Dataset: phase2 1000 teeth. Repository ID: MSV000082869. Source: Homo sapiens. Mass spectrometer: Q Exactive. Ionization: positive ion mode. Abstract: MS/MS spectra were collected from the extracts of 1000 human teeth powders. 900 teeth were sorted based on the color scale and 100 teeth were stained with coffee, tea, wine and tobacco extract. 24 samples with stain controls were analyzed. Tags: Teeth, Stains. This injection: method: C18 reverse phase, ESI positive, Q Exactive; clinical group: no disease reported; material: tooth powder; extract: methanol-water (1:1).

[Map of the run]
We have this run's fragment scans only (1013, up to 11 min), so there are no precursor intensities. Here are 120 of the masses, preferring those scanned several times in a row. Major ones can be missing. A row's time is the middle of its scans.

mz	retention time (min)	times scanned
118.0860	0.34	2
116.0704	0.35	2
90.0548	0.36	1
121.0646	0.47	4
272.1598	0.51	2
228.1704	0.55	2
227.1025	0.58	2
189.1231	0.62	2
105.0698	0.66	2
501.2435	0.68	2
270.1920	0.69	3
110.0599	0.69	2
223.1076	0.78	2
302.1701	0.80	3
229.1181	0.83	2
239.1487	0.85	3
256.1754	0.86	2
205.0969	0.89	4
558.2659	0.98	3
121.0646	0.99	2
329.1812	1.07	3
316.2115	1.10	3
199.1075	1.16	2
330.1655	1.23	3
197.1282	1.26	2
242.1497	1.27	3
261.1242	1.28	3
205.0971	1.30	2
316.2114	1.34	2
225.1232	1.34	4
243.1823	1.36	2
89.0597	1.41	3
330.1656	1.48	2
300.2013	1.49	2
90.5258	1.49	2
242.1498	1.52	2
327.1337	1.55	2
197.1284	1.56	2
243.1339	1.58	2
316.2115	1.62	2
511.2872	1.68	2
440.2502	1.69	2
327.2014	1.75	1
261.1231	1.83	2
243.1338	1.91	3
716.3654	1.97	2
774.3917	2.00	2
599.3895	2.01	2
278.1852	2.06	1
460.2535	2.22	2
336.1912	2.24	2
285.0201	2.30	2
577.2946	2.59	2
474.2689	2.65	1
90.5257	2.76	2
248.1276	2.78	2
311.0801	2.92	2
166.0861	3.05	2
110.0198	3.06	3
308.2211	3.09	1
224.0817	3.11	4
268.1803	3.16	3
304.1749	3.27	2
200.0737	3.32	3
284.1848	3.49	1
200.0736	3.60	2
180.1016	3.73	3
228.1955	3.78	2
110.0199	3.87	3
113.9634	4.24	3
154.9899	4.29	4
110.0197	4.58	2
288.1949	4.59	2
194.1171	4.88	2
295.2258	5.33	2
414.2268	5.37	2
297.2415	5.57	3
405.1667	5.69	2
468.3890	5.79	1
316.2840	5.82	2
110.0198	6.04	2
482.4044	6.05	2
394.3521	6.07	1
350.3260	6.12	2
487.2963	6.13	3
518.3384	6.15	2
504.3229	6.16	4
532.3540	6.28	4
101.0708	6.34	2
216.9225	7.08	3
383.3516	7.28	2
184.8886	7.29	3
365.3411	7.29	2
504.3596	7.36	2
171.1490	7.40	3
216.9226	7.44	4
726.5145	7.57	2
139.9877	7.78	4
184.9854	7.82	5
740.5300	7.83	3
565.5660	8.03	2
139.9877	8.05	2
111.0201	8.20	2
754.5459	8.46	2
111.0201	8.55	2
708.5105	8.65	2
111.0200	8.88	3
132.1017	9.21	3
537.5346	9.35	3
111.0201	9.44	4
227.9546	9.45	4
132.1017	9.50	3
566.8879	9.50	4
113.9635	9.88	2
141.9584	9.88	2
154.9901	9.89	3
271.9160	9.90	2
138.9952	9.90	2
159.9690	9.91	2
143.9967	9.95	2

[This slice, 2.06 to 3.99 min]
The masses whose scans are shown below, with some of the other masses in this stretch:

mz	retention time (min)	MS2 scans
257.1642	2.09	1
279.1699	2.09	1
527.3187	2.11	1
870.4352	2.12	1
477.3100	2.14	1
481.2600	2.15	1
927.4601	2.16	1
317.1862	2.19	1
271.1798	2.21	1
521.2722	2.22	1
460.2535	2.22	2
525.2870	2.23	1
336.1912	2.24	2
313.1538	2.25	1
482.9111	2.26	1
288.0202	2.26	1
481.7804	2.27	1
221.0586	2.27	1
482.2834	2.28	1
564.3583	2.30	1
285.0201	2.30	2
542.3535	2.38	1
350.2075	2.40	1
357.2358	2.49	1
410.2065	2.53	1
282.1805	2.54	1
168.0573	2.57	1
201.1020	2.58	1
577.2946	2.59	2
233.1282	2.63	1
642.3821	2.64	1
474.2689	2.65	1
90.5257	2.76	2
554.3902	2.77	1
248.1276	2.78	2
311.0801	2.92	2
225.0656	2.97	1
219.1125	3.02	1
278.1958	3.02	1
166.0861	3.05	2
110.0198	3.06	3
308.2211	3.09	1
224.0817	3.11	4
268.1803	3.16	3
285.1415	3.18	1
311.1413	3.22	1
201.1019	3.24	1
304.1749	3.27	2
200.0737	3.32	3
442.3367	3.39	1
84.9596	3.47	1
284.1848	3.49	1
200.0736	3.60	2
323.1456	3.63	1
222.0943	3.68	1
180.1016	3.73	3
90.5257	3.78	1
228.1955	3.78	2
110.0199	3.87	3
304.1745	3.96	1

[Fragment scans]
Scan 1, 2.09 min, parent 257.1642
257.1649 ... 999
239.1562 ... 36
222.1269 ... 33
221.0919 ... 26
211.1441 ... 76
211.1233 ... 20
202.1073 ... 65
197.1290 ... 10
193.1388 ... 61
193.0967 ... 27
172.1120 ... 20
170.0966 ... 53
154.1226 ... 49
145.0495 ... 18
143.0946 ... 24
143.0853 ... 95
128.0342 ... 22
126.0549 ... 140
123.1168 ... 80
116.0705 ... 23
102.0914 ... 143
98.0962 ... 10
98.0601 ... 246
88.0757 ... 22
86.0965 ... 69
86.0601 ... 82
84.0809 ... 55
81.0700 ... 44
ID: Ion formula probably C16H21N2O+. This ion alone may not settle the call.
Peak assignments: m/z 81.0700 C6H9+ | m/z 84.0809 C5H10N+ | m/z 86.0601 C4H8NO+ | m/z 86.0965 C5H12N+ | m/z 88.0757 C4H10NO+ | m/z 98.0601 C5H8NO+ | m/z 98.0962 C6H12N+ | m/z 102.0914 C5H12NO+ | m/z 123.1168 C9H15+ | m/z 143.0853 C11H11+ | m/z 154.1226 C9H16NO+ | m/z 170.0966 C12H12N+ loss of C4H9NO | m/z 172.1120 C12H14N+ loss of C4H7NO | m/z 211.1233 C14H15N2+ loss of C2H6O | m/z 222.1269 C16H16N+ loss of H2O + NH3 | m/z 257.1649 C16H21N2O+ (precursor)

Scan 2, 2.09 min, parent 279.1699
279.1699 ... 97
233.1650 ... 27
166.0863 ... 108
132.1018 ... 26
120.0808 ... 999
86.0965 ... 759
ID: [M+H]+ of C15H22N2O3; a weak lead is H-Phe-Leu-OH, CC(C)CC(NC(=O)C(N)Cc1ccccc1)C(=O)O or something close to it. Likely class: Carboxylic acids and derivatives.
Peak assignments: m/z 86.0965 C5H12N+ | m/z 120.0808 C8H10N+ | m/z 166.0863 C9H12NO2+ | m/z 279.1699 C15H23N2O3+ (precursor)

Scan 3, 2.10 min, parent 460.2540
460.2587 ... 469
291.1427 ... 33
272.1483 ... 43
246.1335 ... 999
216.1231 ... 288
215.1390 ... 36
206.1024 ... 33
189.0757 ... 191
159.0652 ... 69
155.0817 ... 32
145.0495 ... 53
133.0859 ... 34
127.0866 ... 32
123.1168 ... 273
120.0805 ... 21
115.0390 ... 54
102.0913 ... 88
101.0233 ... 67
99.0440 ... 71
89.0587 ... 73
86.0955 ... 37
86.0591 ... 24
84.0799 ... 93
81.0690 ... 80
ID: C22H38NO9+; most likely C22H37NO9 as [M+H]+. No structure assigned.
Chance of each structure for C22H37NO9 [M+H]+: COC(=O)CCC(=O)OC1CC(C)(C)N(CCOC(=O)CCC(=O)OCCO)C(C)(C)C1 (in silico), p=0.20 | other, p=0.80
Peak assignments: m/z 81.0690 C6H9+ | m/z 84.0799 C5H10N+ | m/z 89.0587 C4H9O2+ | m/z 99.0440 C5H7O2+ | m/z 101.0233 C4H5O3+ | m/z 102.0913 C5H12NO+ | m/z 115.0390 C5H7O3+ | m/z 123.1168 C9H15+ | m/z 145.0495 C6H9O4+ | m/z 159.0652 C7H11O4+ | m/z 189.0757 C8H13O5+ | m/z 216.1231 C10H18NO4+ | m/z 246.1335 C11H20NO5+ | m/z 272.1483 C13H22NO5+ | m/z 460.2587 C22H38NO9+ (precursor)

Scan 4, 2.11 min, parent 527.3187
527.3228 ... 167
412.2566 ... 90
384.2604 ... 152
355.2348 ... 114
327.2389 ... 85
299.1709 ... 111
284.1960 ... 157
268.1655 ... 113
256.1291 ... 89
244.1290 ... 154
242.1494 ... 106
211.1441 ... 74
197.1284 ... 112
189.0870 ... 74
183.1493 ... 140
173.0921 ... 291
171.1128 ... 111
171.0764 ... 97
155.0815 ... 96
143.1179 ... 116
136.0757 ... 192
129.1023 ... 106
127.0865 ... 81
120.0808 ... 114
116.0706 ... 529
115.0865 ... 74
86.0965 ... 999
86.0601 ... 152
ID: Ion formula probably C24H43N6O7+.
Peak assignments: m/z 86.0601 C4H8NO+ | m/z 86.0965 C5H12N+ | m/z 115.0865 C5H11N2O+ | m/z 116.0706 C5H10NO2+ | m/z 120.0808 C8H10N+ | m/z 127.0865 C6H11N2O+ | m/z 129.1023 C6H13N2O+ | m/z 136.0757 C8H10NO+ | m/z 143.1179 C7H15N2O+ | m/z 155.0815 C7H11N2O2+ | m/z 171.0764 C7H11N2O3+ | m/z 171.1128 C8H15N2O2+ | m/z 173.0921 C7H13N2O3+ | m/z 183.1493 C10H19N2O+ | m/z 189.0870 C7H13N2O4+ | m/z 197.1284 C10H17N2O2+ | m/z 211.1441 C11H19N2O2+ | m/z 242.1494 C11H20N3O3+ | m/z 244.1290 C10H18N3O4+ | m/z 256.1291 C11H18N3O4+ | m/z 268.1655 C13H22N3O3+ | m/z 284.1960 C14H26N3O3+ | m/z 299.1709 C13H23N4O4+ | m/z 327.2389 C16H31N4O3+ | m/z 355.2348 C17H31N4O4+ | m/z 384.2604 C18H34N5O4+ | m/z 527.3228 C24H43N6O7+ (precursor)

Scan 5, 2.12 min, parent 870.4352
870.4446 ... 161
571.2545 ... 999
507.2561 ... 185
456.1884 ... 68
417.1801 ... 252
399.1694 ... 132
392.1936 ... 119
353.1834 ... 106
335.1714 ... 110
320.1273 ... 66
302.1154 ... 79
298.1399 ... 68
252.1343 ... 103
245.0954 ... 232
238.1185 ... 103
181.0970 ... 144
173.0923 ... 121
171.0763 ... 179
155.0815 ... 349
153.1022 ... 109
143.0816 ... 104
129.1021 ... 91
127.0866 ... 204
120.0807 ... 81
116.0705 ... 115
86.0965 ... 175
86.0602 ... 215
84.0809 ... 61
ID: By mass alone: 171.0763 C7H11N2O3+, 155.0815 C7H11N2O2+, 153.1022 C8H13N2O+, 143.0816 C6H11N2O2+, 129.1021 C6H13N2O+, 127.0866 C6H11N2O+, 120.0807 C8H10N+, 116.0705 C5H10NO2+, 86.0965 C5H12N+, 86.0602 C4H8NO+, 84.0809 C5H10N+. Possible markers: 86.0965 (leucine or isoleucine immonium).

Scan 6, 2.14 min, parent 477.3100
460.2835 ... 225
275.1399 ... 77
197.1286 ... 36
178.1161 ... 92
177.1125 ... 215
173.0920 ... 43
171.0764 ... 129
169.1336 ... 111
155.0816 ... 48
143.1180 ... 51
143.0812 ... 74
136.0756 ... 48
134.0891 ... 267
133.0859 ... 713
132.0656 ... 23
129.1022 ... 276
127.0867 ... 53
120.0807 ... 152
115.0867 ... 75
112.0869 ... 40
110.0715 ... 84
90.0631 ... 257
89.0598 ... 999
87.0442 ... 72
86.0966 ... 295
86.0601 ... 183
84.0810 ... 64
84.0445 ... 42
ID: Ion formula probably C20H46NO11+. The selected precursor is its M+1 isotope peak.

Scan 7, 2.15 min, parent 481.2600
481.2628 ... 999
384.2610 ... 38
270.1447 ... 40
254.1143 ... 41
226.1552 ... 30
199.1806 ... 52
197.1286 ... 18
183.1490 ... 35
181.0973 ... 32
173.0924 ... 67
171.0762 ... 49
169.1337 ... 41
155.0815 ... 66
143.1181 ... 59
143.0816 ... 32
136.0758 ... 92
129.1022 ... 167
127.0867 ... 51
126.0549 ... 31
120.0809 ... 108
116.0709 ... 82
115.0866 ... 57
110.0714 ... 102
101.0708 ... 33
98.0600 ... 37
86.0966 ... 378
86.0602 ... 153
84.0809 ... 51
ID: By mass alone: 171.0762 C7H11N2O3+, 169.1337 C9H17N2O+, 155.0815 C7H11N2O2+, 143.1181 C7H15N2O+, 143.0816 C6H11N2O2+, 136.0758 C8H10NO+, 129.1022 C6H13N2O+, 127.0867 C6H11N2O+, 126.0549 C6H8NO2+, 120.0809 C8H10N+, 116.0709 C5H10NO2+, 115.0866 C5H11N2O+, 101.0708 C4H9N2O+, 98.0600 C5H8NO+, 86.0966 C5H12N+, 86.0602 C4H8NO+, 84.0809 C5H10N+. Possible markers: 136.0758 (tyrosine immonium), 120.0809 (phenylalanine immonium), 86.0966 (leucine or isoleucine immonium).

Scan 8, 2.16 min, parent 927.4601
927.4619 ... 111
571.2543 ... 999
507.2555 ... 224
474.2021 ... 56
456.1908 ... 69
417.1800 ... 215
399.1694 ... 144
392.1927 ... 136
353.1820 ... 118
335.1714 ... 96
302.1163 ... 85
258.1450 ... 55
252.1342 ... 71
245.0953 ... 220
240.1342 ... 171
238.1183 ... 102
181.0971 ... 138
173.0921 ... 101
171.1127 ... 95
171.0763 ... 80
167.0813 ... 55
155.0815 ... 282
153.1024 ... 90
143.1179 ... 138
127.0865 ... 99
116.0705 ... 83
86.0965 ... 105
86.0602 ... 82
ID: By mass alone: 173.0921 C7H13N2O3+, 171.1127 C8H15N2O2+, 171.0763 C7H11N2O3+, 155.0815 C7H11N2O2+, 153.1024 C8H13N2O+, 143.1179 C7H15N2O+, 127.0865 C6H11N2O+, 116.0705 C5H10NO2+, 86.0965 C5H12N+, 86.0602 C4H8NO+.

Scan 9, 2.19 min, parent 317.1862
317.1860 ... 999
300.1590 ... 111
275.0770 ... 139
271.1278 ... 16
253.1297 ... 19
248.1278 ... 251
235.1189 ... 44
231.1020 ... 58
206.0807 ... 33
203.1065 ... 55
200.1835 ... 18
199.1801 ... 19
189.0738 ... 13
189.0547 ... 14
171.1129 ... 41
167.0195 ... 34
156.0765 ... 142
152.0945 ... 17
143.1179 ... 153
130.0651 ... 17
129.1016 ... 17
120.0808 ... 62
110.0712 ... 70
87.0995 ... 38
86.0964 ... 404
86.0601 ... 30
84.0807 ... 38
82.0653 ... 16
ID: Mass differences fit NH3 to 300.1590. By mass alone: 171.1129 C8H15N2O2+, 143.1179 C7H15N2O+, 120.0808 C8H10N+, 110.0712 C5H8N3+, 86.0964 C5H12N+, 86.0601 C4H8NO+, 84.0807 C5H10N+. Possible markers: 120.0808 (phenylalanine immonium), 110.0712 (histidine immonium), 86.0964 (leucine or isoleucine immonium). Tentative formulas, best first: C18H25N2O3+, score 0.45.

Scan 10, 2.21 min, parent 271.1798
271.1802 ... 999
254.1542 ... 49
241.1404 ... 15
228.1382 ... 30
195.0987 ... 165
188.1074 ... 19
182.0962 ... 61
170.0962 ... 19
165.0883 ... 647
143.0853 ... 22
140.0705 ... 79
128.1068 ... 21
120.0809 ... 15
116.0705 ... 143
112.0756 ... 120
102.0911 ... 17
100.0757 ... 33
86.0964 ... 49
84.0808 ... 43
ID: Ion formula probably C17H23N2O+. This ion alone may not settle the call.

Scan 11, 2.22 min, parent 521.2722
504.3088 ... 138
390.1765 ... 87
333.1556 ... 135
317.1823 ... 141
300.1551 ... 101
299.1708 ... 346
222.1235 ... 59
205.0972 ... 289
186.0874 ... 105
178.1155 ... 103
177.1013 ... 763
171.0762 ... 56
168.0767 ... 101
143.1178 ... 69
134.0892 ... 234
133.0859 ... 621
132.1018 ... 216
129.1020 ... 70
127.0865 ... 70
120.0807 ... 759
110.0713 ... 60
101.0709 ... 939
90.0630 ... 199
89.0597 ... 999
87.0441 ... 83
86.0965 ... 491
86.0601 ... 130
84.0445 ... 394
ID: [M+H]+ of C24H36N6O7; a weak lead is CC(C)CC(NC(=O)C(Cc1ccccc1)NC(=O)CNC(=O)C(CCC(N)=O)NC(=O)CN)C(=O)O or something close to it. Likely class: Polypeptides.
Peak assignments: m/z 84.0445 C4H6NO+ | m/z 86.0601 C4H8NO+ | m/z 86.0965 C5H12N+ | m/z 87.0441 C4H7O2+ | m/z 101.0709 C4H9N2O+ | m/z 110.0713 C5H8N3+ | m/z 120.0807 C8H10N+ | m/z 127.0865 C6H11N2O+ | m/z 129.1020 C6H13N2O+ | m/z 132.1018 C6H14NO2+ | m/z 143.1178 C7H15N2O+ | m/z 168.0767 C7H10N3O2+ | m/z 171.0762 C7H11N2O3+ | m/z 177.1013 C10H13N2O+ | m/z 186.0874 C7H12N3O3+ | m/z 205.0972 C11H13N2O2+ | m/z 222.1235 C11H16N3O2+ | m/z 299.1708 C13H23N4O4+ | m/z 300.1551 C13H22N3O5+ | m/z 317.1823 C13H25N4O5+ | m/z 333.1556 C16H21N4O4+ | m/z 390.1765 C18H24N5O5+

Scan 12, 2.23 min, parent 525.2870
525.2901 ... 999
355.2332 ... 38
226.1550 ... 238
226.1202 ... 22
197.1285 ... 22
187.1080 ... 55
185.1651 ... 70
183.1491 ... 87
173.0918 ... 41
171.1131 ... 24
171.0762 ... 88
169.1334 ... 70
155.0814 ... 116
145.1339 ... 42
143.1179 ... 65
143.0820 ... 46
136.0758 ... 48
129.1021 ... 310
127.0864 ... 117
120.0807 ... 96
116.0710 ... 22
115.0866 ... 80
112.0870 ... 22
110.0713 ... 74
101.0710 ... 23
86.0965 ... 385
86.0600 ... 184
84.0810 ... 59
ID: By mass alone: 173.0918 C7H13N2O3+, 171.0762 C7H11N2O3+, 169.1334 C9H17N2O+, 155.0814 C7H11N2O2+, 145.1339 C7H17N2O+, 143.1179 C7H15N2O+, 136.0758 C8H10NO+, 129.1021 C6H13N2O+, 127.0864 C6H11N2O+, 120.0807 C8H10N+, 116.0710 C5H10NO2+, 115.0866 C5H11N2O+, 112.0870 C5H10N3+, 110.0713 C5H8N3+, 101.0710 C4H9N2O+, 86.0965 C5H12N+, 86.0600 C4H8NO+, 84.0810 C5H10N+. Possible markers: 120.0807 (phenylalanine immonium), 110.0713 (histidine immonium), 86.0965 (leucine or isoleucine immonium).

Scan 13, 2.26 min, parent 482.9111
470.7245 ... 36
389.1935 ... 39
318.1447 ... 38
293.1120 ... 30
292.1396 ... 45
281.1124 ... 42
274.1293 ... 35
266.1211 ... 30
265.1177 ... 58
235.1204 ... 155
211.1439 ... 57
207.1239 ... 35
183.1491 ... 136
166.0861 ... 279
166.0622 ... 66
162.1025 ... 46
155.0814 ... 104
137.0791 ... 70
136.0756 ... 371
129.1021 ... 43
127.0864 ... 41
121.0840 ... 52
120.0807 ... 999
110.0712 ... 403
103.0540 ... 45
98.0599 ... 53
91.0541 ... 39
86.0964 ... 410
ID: By mass alone: 155.0814 C7H11N2O2+, 136.0756 C8H10NO+, 120.0807 C8H10N+, 110.0712 C5H8N3+, 98.0599 C5H8NO+, 86.0964 C5H12N+. Possible markers: 136.0756 (tyrosine immonium), 120.0807 (phenylalanine immonium), 110.0712 (histidine immonium).

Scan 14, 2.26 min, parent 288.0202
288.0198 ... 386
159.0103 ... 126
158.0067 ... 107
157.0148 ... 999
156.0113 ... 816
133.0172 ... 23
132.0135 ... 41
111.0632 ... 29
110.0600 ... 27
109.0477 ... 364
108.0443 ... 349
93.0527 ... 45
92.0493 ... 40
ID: Likely Cc1onc(NS(=O)(=O)c2ccc(N)cc2)c1Cl (C10H10ClN3O3S, [M+H]+).
Chance of each structure for C10H10ClN3O3S [M+H]+: Cc1onc(NS(=O)(=O)c2ccc(N)cc2)c1Cl, p=0.73 | other, p=0.27
Peak assignments: m/z 108.0443 C6H6NO+ | m/z 156.0113 C6H6NO2S+ | m/z 159.0103 C6H7O3S+ | m/z 288.0198 C10H11ClN3O3S+ (precursor)

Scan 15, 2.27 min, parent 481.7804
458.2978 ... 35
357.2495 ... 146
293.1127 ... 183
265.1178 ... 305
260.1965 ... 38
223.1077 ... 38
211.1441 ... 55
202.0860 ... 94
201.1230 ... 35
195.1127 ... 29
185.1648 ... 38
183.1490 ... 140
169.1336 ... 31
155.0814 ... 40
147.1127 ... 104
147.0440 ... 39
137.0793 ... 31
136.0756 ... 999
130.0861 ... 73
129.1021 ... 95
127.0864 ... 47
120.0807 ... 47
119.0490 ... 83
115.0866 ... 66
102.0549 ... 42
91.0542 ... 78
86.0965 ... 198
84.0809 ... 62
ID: By mass alone: 147.1127 C6H15N2O2+, 136.0756 C8H10NO+, 130.0861 C6H12NO2+, 129.1021 C6H13N2O+, 115.0866 C5H11N2O+, 91.0542 C7H7+, 86.0965 C5H12N+, 84.0809 C5H10N+. Possible markers: 136.0756 (tyrosine immonium), 86.0965 (leucine or isoleucine immonium).

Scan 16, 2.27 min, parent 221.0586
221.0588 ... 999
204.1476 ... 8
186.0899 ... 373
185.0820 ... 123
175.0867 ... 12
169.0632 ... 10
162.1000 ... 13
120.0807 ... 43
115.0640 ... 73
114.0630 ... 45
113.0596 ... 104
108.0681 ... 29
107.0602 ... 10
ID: Ion formula probably C10H10ClN4+.
Chance of each structure for C10H9ClN4 [M+H]+: 4-N-(6-chloropyridazin-3-yl)benzene-1,4-diamine, Nc1ccc(Nc2ccc(Cl)nn2)cc1, p=0.12 | Nc1ccc(Nc2nccc(Cl)n2)cc1 (in silico), p=0.03 | other, p=0.85
Peak assignments: m/z 120.0807 C8H10N+ | m/z 185.0820 C10H9N4+ loss of HCl | m/z 186.0899 C10H10N4+• | m/z 221.0588 C10H10ClN4+ (precursor)

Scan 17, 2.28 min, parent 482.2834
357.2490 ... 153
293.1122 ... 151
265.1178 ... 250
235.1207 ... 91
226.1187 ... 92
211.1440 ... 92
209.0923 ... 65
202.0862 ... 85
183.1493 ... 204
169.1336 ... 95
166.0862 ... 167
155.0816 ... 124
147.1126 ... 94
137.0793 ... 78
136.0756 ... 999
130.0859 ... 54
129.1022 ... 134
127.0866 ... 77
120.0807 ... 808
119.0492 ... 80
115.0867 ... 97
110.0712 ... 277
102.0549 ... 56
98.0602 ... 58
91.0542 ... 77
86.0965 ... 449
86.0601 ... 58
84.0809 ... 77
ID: By mass alone: 169.1336 C9H17N2O+, 155.0816 C7H11N2O2+, 147.1126 C6H15N2O2+, 136.0756 C8H10NO+, 129.1022 C6H13N2O+, 127.0866 C6H11N2O+, 120.0807 C8H10N+, 115.0867 C5H11N2O+, 110.0712 C5H8N3+, 102.0549 C4H8NO2+, 98.0602 C5H8NO+, 91.0542 C7H7+, 86.0965 C5H12N+, 86.0601 C4H8NO+, 84.0809 C5H10N+. Possible markers: 136.0756 (tyrosine immonium), 120.0807 (phenylalanine immonium), 110.0712 (histidine immonium).

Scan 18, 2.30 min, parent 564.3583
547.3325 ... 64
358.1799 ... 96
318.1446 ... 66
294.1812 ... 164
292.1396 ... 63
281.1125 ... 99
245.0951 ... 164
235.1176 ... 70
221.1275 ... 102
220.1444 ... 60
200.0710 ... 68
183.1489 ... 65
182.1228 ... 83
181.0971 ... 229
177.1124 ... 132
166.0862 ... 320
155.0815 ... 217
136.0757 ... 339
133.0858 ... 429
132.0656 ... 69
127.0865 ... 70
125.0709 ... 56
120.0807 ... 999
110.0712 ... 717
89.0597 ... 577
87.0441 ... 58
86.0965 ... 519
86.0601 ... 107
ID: Ion formula C24H54NO13+; adduct and structure open. Likely class: Organooxygen compounds. A better scan would help confirm this.
Peak assignments: m/z 87.0441 C4H7O2+ | m/z 89.0597 C4H9O2+ | m/z 133.0858 C6H13O3+ | m/z 166.0862 C9H12NO2+ | m/z 177.1124 C8H17O4+ | m/z 200.0710 C12H10NO2+ | m/z 235.1176 C10H19O6+ | m/z 245.0951 C18H13O+ | m/z 292.1396 C12H22NO7+ | m/z 294.1812 C17H26O4+• | m/z 547.3325 C24H51O13+ loss of NH3

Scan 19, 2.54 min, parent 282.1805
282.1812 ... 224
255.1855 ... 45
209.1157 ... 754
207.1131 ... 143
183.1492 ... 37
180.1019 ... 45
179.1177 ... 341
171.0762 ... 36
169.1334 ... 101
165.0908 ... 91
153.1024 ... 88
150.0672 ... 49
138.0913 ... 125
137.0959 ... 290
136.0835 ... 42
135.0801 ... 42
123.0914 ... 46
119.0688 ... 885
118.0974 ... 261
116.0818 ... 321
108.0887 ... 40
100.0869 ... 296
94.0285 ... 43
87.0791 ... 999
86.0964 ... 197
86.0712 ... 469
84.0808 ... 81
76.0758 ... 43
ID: [M+H]+ of C14H23N3O3; a weak lead is 3-(1H-imidazol-5-yl)-2-(octanoylamino)propanoic acid, CCCCCCCC(=O)NC(Cc1cnc[nH]1)C(=O)O or something close to it. A better scan would help confirm this.
Chance of each structure for C14H23N3O3 [M+H]+: 3-(1H-imidazol-5-yl)-2-(octanoylamino)propanoic acid, CCCCCCCC(=O)NC(Cc1cnc[nH]1)C(=O)O, p=0.11 | other, p=0.89
Peak assignments: m/z 76.0758 C3H10NO+ | m/z 84.0808 C5H10N+ | m/z 86.0712 C3H8N3+ | m/z 86.0964 C5H12N+ | m/z 94.0285 C5H4NO+ | m/z 100.0869 C4H10N3+ | m/z 116.0818 C4H10N3O+ | m/z 118.0974 C4H12N3O+ | m/z 123.0914 C7H11N2+ | m/z 135.0801 C9H11O+ | m/z 137.0959 C9H13O+ | m/z 138.0913 C8H12NO+ | m/z 153.1024 C8H13N2O+ | m/z 165.0908 C10H13O2+ | m/z 169.1334 C9H17N2O+ | m/z 179.1177 C10H15N2O+ | m/z 180.1019 C10H14NO2+ | m/z 207.1131 C11H15N2O2+ loss of C3H9NO | m/z 209.1157 C10H15N3O2+• | m/z 282.1812 C14H24N3O3+ (precursor)

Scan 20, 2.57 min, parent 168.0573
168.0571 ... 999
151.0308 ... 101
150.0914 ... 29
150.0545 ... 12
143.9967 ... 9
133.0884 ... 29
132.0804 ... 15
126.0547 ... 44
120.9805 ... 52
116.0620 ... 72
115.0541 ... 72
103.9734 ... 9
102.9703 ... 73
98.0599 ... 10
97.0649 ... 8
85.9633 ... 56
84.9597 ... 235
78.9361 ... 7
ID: Ion formula C9H11ClN+; adduct and structure open. May be an in-source fragment.

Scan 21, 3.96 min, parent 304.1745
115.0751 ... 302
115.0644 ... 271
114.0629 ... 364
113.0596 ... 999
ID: Ion formula probably C14H26NO6+. Likely class: Carboxylic acids and derivatives.
Peak assignments: m/z 113.0596 C6H9O2+ | m/z 115.0751 C6H11O2+

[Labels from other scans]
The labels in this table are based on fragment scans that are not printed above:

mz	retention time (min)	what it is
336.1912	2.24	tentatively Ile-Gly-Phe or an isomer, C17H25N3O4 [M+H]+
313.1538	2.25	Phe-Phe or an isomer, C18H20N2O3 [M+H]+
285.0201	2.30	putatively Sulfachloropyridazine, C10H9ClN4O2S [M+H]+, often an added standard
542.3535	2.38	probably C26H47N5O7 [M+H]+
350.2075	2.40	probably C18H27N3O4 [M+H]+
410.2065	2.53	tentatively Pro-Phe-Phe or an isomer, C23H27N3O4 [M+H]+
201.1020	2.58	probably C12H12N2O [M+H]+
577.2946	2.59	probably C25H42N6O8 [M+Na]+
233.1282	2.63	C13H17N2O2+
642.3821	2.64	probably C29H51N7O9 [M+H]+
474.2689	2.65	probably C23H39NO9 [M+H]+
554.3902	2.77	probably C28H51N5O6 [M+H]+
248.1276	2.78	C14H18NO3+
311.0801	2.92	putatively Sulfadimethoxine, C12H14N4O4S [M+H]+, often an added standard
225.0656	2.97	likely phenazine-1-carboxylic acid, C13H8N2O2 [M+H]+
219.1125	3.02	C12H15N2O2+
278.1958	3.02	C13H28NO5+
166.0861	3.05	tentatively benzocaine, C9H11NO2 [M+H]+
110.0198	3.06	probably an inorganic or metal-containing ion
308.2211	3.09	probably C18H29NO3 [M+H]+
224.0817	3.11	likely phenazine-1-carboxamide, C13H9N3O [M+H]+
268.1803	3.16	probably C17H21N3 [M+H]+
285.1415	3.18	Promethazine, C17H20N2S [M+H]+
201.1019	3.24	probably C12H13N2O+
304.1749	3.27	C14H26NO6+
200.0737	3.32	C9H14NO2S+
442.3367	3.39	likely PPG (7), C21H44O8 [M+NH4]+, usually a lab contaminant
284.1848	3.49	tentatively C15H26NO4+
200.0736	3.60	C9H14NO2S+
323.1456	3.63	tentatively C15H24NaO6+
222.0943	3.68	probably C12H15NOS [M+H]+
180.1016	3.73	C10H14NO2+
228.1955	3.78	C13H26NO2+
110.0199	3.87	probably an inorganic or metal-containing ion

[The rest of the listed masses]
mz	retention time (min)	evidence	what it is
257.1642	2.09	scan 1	tentatively C16H21N2O+
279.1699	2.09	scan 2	tentatively H-Phe-Leu-OH or an isomer, C15H22N2O3 [M+H]+
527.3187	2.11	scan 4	tentatively C24H43N6O7+
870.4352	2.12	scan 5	unassigned
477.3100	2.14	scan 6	perhaps an isotope peak of C20H46NO11+
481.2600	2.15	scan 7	unassigned
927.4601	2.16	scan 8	unassigned
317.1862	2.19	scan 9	unassigned
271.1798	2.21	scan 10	tentatively C17H23N2O+
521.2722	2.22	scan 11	tentatively CC(C)CC(NC(=O)C(Cc1ccccc1)NC(=O)CNC(=O)C(CCC(N)=O)NC(=O)CN)C(=O)O or an isomer, C24H36N6O7 [M+H]+
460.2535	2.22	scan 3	probably C22H37NO9 [M+H]+
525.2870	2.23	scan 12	unassigned
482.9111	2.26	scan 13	unassigned
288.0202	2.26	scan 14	likely Cc1onc(NS(=O)(=O)c2ccc(N)cc2)c1Cl, C10H10ClN3O3S [M+H]+, often an added standard
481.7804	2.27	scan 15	unassigned
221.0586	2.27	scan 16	tentatively C10H10ClN4+
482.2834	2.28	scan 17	unassigned
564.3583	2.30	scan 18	probably C24H54NO13+
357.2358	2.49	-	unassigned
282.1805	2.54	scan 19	tentatively 3-(1H-imidazol-5-yl)-2-(octanoylamino)propanoic acid or an isomer, C14H23N3O3 [M+H]+
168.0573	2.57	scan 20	probably C9H11ClN+
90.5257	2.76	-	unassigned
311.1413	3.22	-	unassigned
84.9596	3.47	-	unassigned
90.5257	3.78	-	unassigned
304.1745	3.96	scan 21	tentatively C14H26NO6+